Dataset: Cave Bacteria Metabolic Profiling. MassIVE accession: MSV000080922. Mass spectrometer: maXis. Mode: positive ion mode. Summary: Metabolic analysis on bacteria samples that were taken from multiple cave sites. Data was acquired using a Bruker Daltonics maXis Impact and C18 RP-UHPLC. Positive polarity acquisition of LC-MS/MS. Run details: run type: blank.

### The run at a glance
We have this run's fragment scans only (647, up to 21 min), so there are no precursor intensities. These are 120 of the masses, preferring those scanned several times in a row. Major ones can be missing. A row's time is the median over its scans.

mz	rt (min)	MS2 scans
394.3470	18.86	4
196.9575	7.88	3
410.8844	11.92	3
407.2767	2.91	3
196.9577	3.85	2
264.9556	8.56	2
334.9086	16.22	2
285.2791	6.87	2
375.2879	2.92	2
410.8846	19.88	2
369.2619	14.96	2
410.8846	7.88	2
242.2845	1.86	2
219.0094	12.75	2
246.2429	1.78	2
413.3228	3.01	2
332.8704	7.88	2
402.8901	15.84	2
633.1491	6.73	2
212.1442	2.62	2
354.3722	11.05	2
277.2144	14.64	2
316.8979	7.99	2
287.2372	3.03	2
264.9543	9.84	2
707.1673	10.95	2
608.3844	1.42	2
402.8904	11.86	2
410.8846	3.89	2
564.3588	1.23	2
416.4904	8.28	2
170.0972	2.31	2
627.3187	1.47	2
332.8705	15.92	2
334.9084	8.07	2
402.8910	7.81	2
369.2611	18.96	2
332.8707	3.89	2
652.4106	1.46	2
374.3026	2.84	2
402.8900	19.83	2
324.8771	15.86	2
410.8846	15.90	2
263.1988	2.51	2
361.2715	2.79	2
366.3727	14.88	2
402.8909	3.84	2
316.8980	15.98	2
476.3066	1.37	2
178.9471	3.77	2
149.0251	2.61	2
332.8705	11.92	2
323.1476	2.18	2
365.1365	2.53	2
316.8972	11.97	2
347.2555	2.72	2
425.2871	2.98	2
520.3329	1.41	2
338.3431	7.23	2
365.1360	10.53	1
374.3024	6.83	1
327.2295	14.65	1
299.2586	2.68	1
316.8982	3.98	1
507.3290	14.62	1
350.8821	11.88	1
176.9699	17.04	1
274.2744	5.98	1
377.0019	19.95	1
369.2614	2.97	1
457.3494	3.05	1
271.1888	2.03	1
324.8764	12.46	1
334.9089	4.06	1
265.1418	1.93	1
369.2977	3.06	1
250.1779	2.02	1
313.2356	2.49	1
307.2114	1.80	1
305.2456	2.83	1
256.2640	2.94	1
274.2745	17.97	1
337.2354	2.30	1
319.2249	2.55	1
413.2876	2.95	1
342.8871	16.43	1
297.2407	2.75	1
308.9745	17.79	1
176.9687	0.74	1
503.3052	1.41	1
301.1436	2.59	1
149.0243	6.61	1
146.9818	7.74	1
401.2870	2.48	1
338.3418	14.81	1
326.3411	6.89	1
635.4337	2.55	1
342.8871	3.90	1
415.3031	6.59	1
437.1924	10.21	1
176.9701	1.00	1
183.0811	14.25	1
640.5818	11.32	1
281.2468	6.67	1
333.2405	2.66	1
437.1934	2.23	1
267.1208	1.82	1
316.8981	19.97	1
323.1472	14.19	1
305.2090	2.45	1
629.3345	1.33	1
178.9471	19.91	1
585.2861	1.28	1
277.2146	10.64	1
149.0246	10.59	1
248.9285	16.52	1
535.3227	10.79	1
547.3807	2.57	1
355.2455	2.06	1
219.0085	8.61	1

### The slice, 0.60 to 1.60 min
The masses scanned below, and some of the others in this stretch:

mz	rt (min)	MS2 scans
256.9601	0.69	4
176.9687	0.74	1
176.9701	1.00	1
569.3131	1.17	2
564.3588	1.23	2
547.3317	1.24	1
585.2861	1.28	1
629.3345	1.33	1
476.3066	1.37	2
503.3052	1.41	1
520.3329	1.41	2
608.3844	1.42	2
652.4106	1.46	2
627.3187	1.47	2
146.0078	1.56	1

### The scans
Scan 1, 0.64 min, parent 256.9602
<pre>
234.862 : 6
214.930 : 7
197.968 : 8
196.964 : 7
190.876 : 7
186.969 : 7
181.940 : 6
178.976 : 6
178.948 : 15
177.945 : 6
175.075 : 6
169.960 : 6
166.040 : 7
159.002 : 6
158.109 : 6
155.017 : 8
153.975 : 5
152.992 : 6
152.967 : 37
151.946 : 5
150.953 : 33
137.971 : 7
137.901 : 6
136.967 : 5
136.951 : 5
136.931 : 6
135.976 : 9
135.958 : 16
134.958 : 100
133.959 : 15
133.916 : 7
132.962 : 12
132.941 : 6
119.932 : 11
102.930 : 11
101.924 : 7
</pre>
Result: Reads as inorganic or metal-containing ion. This scan alone may not settle the call. Confidence 0.78.

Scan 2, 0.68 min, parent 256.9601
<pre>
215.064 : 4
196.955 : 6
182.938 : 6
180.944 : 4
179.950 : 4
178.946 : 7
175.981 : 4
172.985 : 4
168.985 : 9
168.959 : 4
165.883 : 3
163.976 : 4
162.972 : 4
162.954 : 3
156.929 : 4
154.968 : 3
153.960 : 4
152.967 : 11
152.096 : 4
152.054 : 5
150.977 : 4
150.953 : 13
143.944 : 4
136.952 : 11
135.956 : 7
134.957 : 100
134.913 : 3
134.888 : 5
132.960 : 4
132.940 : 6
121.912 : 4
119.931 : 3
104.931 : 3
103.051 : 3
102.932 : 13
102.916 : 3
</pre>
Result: Reads as inorganic or metal-containing ion. Confidence 0.80.

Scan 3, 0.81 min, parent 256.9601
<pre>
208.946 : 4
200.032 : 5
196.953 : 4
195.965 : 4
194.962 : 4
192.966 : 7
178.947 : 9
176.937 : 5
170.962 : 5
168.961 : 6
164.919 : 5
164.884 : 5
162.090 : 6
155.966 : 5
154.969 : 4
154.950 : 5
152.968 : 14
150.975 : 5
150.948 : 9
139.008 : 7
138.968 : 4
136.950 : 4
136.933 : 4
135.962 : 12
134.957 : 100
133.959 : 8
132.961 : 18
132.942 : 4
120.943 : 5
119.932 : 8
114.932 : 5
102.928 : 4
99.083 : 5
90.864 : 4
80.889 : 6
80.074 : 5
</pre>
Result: Reads as inorganic or metal-containing ion. Confidence 0.80.

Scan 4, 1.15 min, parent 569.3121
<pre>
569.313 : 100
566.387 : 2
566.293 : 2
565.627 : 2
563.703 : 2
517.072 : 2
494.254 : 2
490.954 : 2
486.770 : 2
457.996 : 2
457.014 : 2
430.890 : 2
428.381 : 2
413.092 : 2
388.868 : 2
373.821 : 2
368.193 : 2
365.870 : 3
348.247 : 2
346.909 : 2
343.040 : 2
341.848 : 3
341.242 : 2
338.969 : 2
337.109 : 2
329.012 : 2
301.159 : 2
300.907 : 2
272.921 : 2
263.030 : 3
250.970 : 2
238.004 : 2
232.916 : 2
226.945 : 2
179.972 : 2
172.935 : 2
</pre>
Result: Composition C24H50NaO13+; not identified further. This ion alone may not settle the call.

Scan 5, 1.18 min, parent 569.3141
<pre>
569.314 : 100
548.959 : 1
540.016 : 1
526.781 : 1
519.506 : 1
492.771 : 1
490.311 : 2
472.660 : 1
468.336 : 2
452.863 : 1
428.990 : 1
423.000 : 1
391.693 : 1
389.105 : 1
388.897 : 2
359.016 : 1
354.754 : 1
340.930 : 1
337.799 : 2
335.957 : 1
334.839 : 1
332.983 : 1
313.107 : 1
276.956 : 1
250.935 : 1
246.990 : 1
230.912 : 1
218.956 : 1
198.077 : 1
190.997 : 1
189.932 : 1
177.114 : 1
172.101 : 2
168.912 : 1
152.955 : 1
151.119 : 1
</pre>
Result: Composition C24H50NaO13+; not identified further. This ion alone may not settle the call.

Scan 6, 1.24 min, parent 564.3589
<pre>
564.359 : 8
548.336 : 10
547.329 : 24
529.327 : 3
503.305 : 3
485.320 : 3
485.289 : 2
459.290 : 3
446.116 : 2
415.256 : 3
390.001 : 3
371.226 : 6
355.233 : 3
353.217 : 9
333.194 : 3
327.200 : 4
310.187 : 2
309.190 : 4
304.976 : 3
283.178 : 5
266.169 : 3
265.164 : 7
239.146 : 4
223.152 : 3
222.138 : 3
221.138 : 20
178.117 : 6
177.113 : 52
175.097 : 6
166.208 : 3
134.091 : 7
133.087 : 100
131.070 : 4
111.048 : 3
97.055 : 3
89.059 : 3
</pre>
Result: [M+NH4]+ of C24H50O13, probably dodecaethylene glycol, OCCOCCOCCOCCOCCOCCOCCOCCOCCOCCOCCOCCO. Confidence 0.80. Class: Organooxygen compounds.
Peaks: m/z 131.070 C6H11O3+; m/z 133.087 C6H13O3+ (piece *CCOCCOCCO); m/z 175.097 C8H15O4+; m/z 177.113 C8H17O4+ (piece *CCOCCOCCOCCO); m/z 221.138 C10H21O5+ (piece *CCOCCOCCOCCOCCO); m/z 265.164 C12H25O6+ (piece *CCOCCOCCOCCOCCOCCO); m/z 309.190 C14H29O7+ (piece *CCOCCOCCOCCOCCOCCOCCO); m/z 371.226 C16H35O9+ (piece *OCCOCCOCCOCCOCCOCCOCCOCCO); m/z 547.329 C24H51O13+ (NH3 lost); m/z 564.359 precursor
Possible structures for C24H50O13 [M+NH4]+ (probability): dodecaethylene glycol, OCCOCCOCCOCCOCCOCCOCCOCCOCCOCCOCCOCCO 80%; none of these 20%

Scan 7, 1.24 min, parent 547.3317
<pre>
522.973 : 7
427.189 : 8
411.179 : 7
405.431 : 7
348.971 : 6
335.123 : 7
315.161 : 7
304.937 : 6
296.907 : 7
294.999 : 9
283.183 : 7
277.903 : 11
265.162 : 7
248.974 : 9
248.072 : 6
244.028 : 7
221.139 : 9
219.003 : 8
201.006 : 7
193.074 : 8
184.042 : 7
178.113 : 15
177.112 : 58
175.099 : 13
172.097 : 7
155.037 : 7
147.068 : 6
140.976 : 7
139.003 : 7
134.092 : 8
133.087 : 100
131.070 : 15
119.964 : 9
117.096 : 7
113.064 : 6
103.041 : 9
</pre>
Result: Elutes with scan 6, and together they fit one molecule, C24H50O13, as [M+NH4]+ there and [M+H]+ here. The ion is then C24H51O13+.
Peaks: m/z 131.070 C6H11O3+; m/z 133.087 C6H13O3+; m/z 177.112 C8H17O4+; m/z 221.139 C10H21O5+

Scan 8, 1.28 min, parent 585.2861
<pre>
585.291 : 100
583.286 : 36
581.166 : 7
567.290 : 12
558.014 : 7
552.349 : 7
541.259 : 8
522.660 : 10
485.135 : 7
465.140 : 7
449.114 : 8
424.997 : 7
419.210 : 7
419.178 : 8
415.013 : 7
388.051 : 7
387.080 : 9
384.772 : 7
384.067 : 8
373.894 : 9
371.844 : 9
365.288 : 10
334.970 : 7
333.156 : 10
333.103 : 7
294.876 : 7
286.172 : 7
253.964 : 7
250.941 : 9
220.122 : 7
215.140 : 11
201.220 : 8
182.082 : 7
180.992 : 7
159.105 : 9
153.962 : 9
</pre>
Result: Comes out with scan 6, and together they fit one molecule, C24H50O13, as [M+NH4]+ there and [M+K]+ here. The ion is then C24H50KO13+.

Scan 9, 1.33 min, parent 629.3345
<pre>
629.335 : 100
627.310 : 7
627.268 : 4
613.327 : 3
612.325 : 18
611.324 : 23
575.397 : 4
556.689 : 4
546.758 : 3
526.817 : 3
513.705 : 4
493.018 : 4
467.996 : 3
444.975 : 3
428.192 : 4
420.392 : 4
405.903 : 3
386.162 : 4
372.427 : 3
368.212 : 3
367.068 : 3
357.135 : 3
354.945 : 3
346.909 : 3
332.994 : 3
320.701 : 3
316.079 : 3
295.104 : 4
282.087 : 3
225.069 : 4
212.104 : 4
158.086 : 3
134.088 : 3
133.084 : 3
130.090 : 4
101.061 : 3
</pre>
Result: Neutral losses: H2O to 611.324. Formula: undetermined. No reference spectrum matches.

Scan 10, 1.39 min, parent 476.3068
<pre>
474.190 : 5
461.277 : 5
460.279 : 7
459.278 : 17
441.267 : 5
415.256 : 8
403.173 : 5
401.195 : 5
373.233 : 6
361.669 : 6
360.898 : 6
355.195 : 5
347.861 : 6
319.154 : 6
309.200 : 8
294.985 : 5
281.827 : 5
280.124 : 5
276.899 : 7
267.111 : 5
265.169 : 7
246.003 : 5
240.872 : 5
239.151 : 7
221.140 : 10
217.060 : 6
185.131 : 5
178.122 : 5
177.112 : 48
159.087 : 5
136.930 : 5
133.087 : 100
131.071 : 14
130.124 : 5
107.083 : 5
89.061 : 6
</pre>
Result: [M+NH4]+ of C20H42O11, probably decaethylene glycol, OCCOCCOCCOCCOCCOCCOCCOCCOCCOCCO. Confidence 0.83.
Peaks: m/z 89.061 C4H9O2+ (piece *CCOCCO); m/z 131.071 C6H11O3+; m/z 133.087 C6H13O3+ (piece *CCOCCOCCO); m/z 177.112 C8H17O4+ (piece *CCOCCOCCOCCO); m/z 178.122 C11H16NO+; m/z 185.131 C14H17+; m/z 221.140 C10H21O5+ (piece *CCOCCOCCOCCOCCO); m/z 239.151 C10H23O6+ (piece *OCCOCCOCCOCCOCCO); m/z 415.256 C18H39O10+ (piece *OCCOCCOCCOCCOCCOCCOCCOCCOCCO); m/z 441.267 C20H41O10+ (H2O + NH3 lost); m/z 459.278 C20H43O11+ (NH3 lost)
Possible structures for C20H42O11 [M+NH4]+ (probability): decaethylene glycol, OCCOCCOCCOCCOCCOCCOCCOCCOCCOCCO 83%; none of these 17%

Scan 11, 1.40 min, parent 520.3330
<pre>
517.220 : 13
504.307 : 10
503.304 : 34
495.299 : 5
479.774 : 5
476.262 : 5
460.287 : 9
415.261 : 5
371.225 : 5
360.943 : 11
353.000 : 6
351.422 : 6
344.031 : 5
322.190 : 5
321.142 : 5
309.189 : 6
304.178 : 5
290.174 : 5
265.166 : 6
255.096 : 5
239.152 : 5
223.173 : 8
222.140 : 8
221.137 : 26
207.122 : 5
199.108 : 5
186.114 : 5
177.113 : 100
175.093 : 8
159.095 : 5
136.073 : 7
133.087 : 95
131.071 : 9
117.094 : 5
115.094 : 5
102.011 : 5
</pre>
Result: [M+NH4]+ of C22H46O12, probably undecaethylene glycol, OCCOCCOCCOCCOCCOCCOCCOCCOCCOCCOCCO. Confidence 0.83. Class: Organooxygen compounds.
Peaks: m/z 131.071 C6H11O3+; m/z 133.087 C6H13O3+ (piece *CCOCCOCCO); m/z 177.113 C8H17O4+ (piece *CCOCCOCCOCCO); m/z 186.114 C9H16NO3+; m/z 207.122 C9H19O5+ (piece *COCCOCCOCCOCCO); m/z 221.137 C10H21O5+ (piece *CCOCCOCCOCCOCCO); m/z 265.166 C12H25O6+ (piece *CCOCCOCCOCCOCCOCCO); m/z 371.225 C16H35O9+ (piece *OCCOCCOCCOCCOCCOCCOCCOCCO); m/z 503.304 C22H47O12+ (NH3 lost)
Possible structures for C22H46O12 [M+NH4]+ (probability): undecaethylene glycol, OCCOCCOCCOCCOCCOCCOCCOCCOCCOCCOCCO 83%; none of these 17%

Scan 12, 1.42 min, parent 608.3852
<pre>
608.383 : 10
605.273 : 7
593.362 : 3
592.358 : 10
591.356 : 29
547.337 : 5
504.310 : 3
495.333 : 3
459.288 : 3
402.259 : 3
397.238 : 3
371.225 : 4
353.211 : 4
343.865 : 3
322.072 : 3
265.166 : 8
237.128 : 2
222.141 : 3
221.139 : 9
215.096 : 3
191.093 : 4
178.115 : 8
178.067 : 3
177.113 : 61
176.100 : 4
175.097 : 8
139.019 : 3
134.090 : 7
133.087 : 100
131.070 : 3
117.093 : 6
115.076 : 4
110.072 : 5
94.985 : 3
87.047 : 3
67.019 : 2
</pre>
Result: [M+NH4]+ of C26H54O14, probably HO-PEG13-OH, OCCOCCOCCOCCOCCOCCOCCOCCOCCOCCOCCOCCOCCO. Confidence 0.72. Class: Organooxygen compounds.
Peaks: m/z 117.093 C6H13O2+; m/z 133.087 C6H13O3+ (piece *CCOCCOCCO); m/z 175.097 C8H15O4+; m/z 177.113 C8H17O4+ (piece *CCOCCOCCOCCO); m/z 191.093 C8H15O5+; m/z 221.139 C10H21O5+ (piece *CCOCCOCCOCCOCCO); m/z 265.166 C12H25O6+ (piece *CCOCCOCCOCCOCCOCCO); m/z 371.225 C16H35O9+ (piece *OCCOCCOCCOCCOCCOCCOCCOCCO); m/z 547.337 C24H51O13+ (piece *OCCOCCOCCOCCOCCOCCOCCOCCOCCOCCOCCOCCO); m/z 591.356 C26H55O14+ (NH3 lost); m/z 608.383 precursor
Possible structures for C26H54O14 [M+NH4]+ (probability): HO-PEG13-OH, OCCOCCOCCOCCOCCOCCOCCOCCOCCOCCOCCOCCOCCO 72%; none of these 28%

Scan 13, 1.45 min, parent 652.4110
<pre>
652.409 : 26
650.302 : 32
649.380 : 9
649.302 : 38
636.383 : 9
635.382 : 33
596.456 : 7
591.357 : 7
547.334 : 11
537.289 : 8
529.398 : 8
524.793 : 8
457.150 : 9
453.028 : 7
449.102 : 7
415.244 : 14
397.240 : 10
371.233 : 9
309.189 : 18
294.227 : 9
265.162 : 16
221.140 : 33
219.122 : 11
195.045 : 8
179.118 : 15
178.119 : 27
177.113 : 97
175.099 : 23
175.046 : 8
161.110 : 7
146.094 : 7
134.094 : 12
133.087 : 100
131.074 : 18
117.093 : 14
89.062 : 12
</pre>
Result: Composition C28H62NO15+; not identified further. Confidence 1.00. Class: Organooxygen compounds.
Peaks: m/z 133.087 C6H13O3+; m/z 177.113 C8H17O4+; m/z 195.045 C13H7O2+; m/z 219.122 C10H19O5+; m/z 221.140 C10H21O5+; m/z 294.227 C14H32NO5+; m/z 309.189 C14H29O7+; m/z 547.334 C24H51O13+; m/z 591.357 C26H55O14+ (C2H7NO lost); m/z 635.382 C28H59O15+ (NH3 lost); m/z 652.409 precursor

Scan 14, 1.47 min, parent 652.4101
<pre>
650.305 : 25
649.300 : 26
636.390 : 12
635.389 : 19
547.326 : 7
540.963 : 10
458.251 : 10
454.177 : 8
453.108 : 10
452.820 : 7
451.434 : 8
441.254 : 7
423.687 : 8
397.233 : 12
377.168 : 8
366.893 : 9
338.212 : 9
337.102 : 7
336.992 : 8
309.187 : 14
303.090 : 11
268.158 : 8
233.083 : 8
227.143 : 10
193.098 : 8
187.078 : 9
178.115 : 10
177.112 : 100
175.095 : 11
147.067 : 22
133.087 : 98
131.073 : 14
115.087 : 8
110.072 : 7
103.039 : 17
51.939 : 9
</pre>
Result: Best ion formula, uncertain: C28H62NO15+. Confidence 0.87. Class: Organooxygen compounds.
Peaks: m/z 103.039 C4H7O3+; m/z 133.087 C6H13O3+; m/z 175.095 C8H15O4+; m/z 177.112 C8H17O4+; m/z 187.078 C12H11O2+; m/z 227.143 C16H19O+; m/z 233.083 C13H13O4+; m/z 309.187 C21H25O2+; m/z 338.212 C22H28NO2+; m/z 377.168 C13H29O12+; m/z 454.177 C14H32NO15+; m/z 635.389 C28H59O15+ (NH3 lost)

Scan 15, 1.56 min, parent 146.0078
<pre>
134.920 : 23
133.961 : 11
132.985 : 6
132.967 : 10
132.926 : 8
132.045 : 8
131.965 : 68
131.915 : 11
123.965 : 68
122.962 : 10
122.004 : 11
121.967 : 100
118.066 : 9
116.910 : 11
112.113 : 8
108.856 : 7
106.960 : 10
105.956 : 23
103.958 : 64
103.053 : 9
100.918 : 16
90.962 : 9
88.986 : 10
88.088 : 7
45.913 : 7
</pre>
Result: Reads as inorganic or metal-containing ion. Confidence 0.80.

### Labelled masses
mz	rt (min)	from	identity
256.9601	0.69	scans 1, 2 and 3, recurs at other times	probably an inorganic or metal-containing ion (perhaps background, or a peak's tail)
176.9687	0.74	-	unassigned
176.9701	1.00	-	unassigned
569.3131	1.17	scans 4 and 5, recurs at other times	probably C24H50NaO13+ (perhaps background, or a peak's tail)
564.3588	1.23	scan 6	likely dodecaethylene glycol, C24H50O13 [M+NH4]+, usually a lab contaminant
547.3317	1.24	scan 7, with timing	probably [M+H]+ of the molecule that gives 564.3588 (likely dodecaethylene glycol), usually a lab contaminant
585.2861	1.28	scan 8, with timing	probably [M+K]+ of the molecule that gives 564.3588 (likely dodecaethylene glycol), usually a lab contaminant
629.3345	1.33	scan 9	unassigned
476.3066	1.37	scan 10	likely decaethylene glycol, C20H42O11 [M+NH4]+, usually a lab contaminant
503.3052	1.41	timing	probably [M+H]+ of the molecule that gives 520.3329 (likely undecaethylene glycol), usually a lab contaminant
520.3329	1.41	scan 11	likely undecaethylene glycol, C22H46O12 [M+NH4]+, usually a lab contaminant
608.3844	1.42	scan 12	likely HO-PEG13-OH, C26H54O14 [M+NH4]+, usually a lab contaminant
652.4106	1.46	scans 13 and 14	C28H62NO15+, in a PEG-type series, so probably a contaminant
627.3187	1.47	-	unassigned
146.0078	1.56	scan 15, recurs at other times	probably an inorganic or metal-containing ion (perhaps background, or a peak's tail)

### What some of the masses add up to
- At 1.23 min, 3 masses probably come from one molecule, likely dodecaethylene glycol (C24H50O13), usually a lab contaminant: 564.3588 [M+NH4]+, 547.3317 [M+H]+ and 585.2861 [M+K]+.
- At 1.41 min, 2 masses probably come from one molecule, likely undecaethylene glycol (C22H46O12), usually a lab contaminant: 520.3329 [M+NH4]+ and 503.3052 [M+H]+.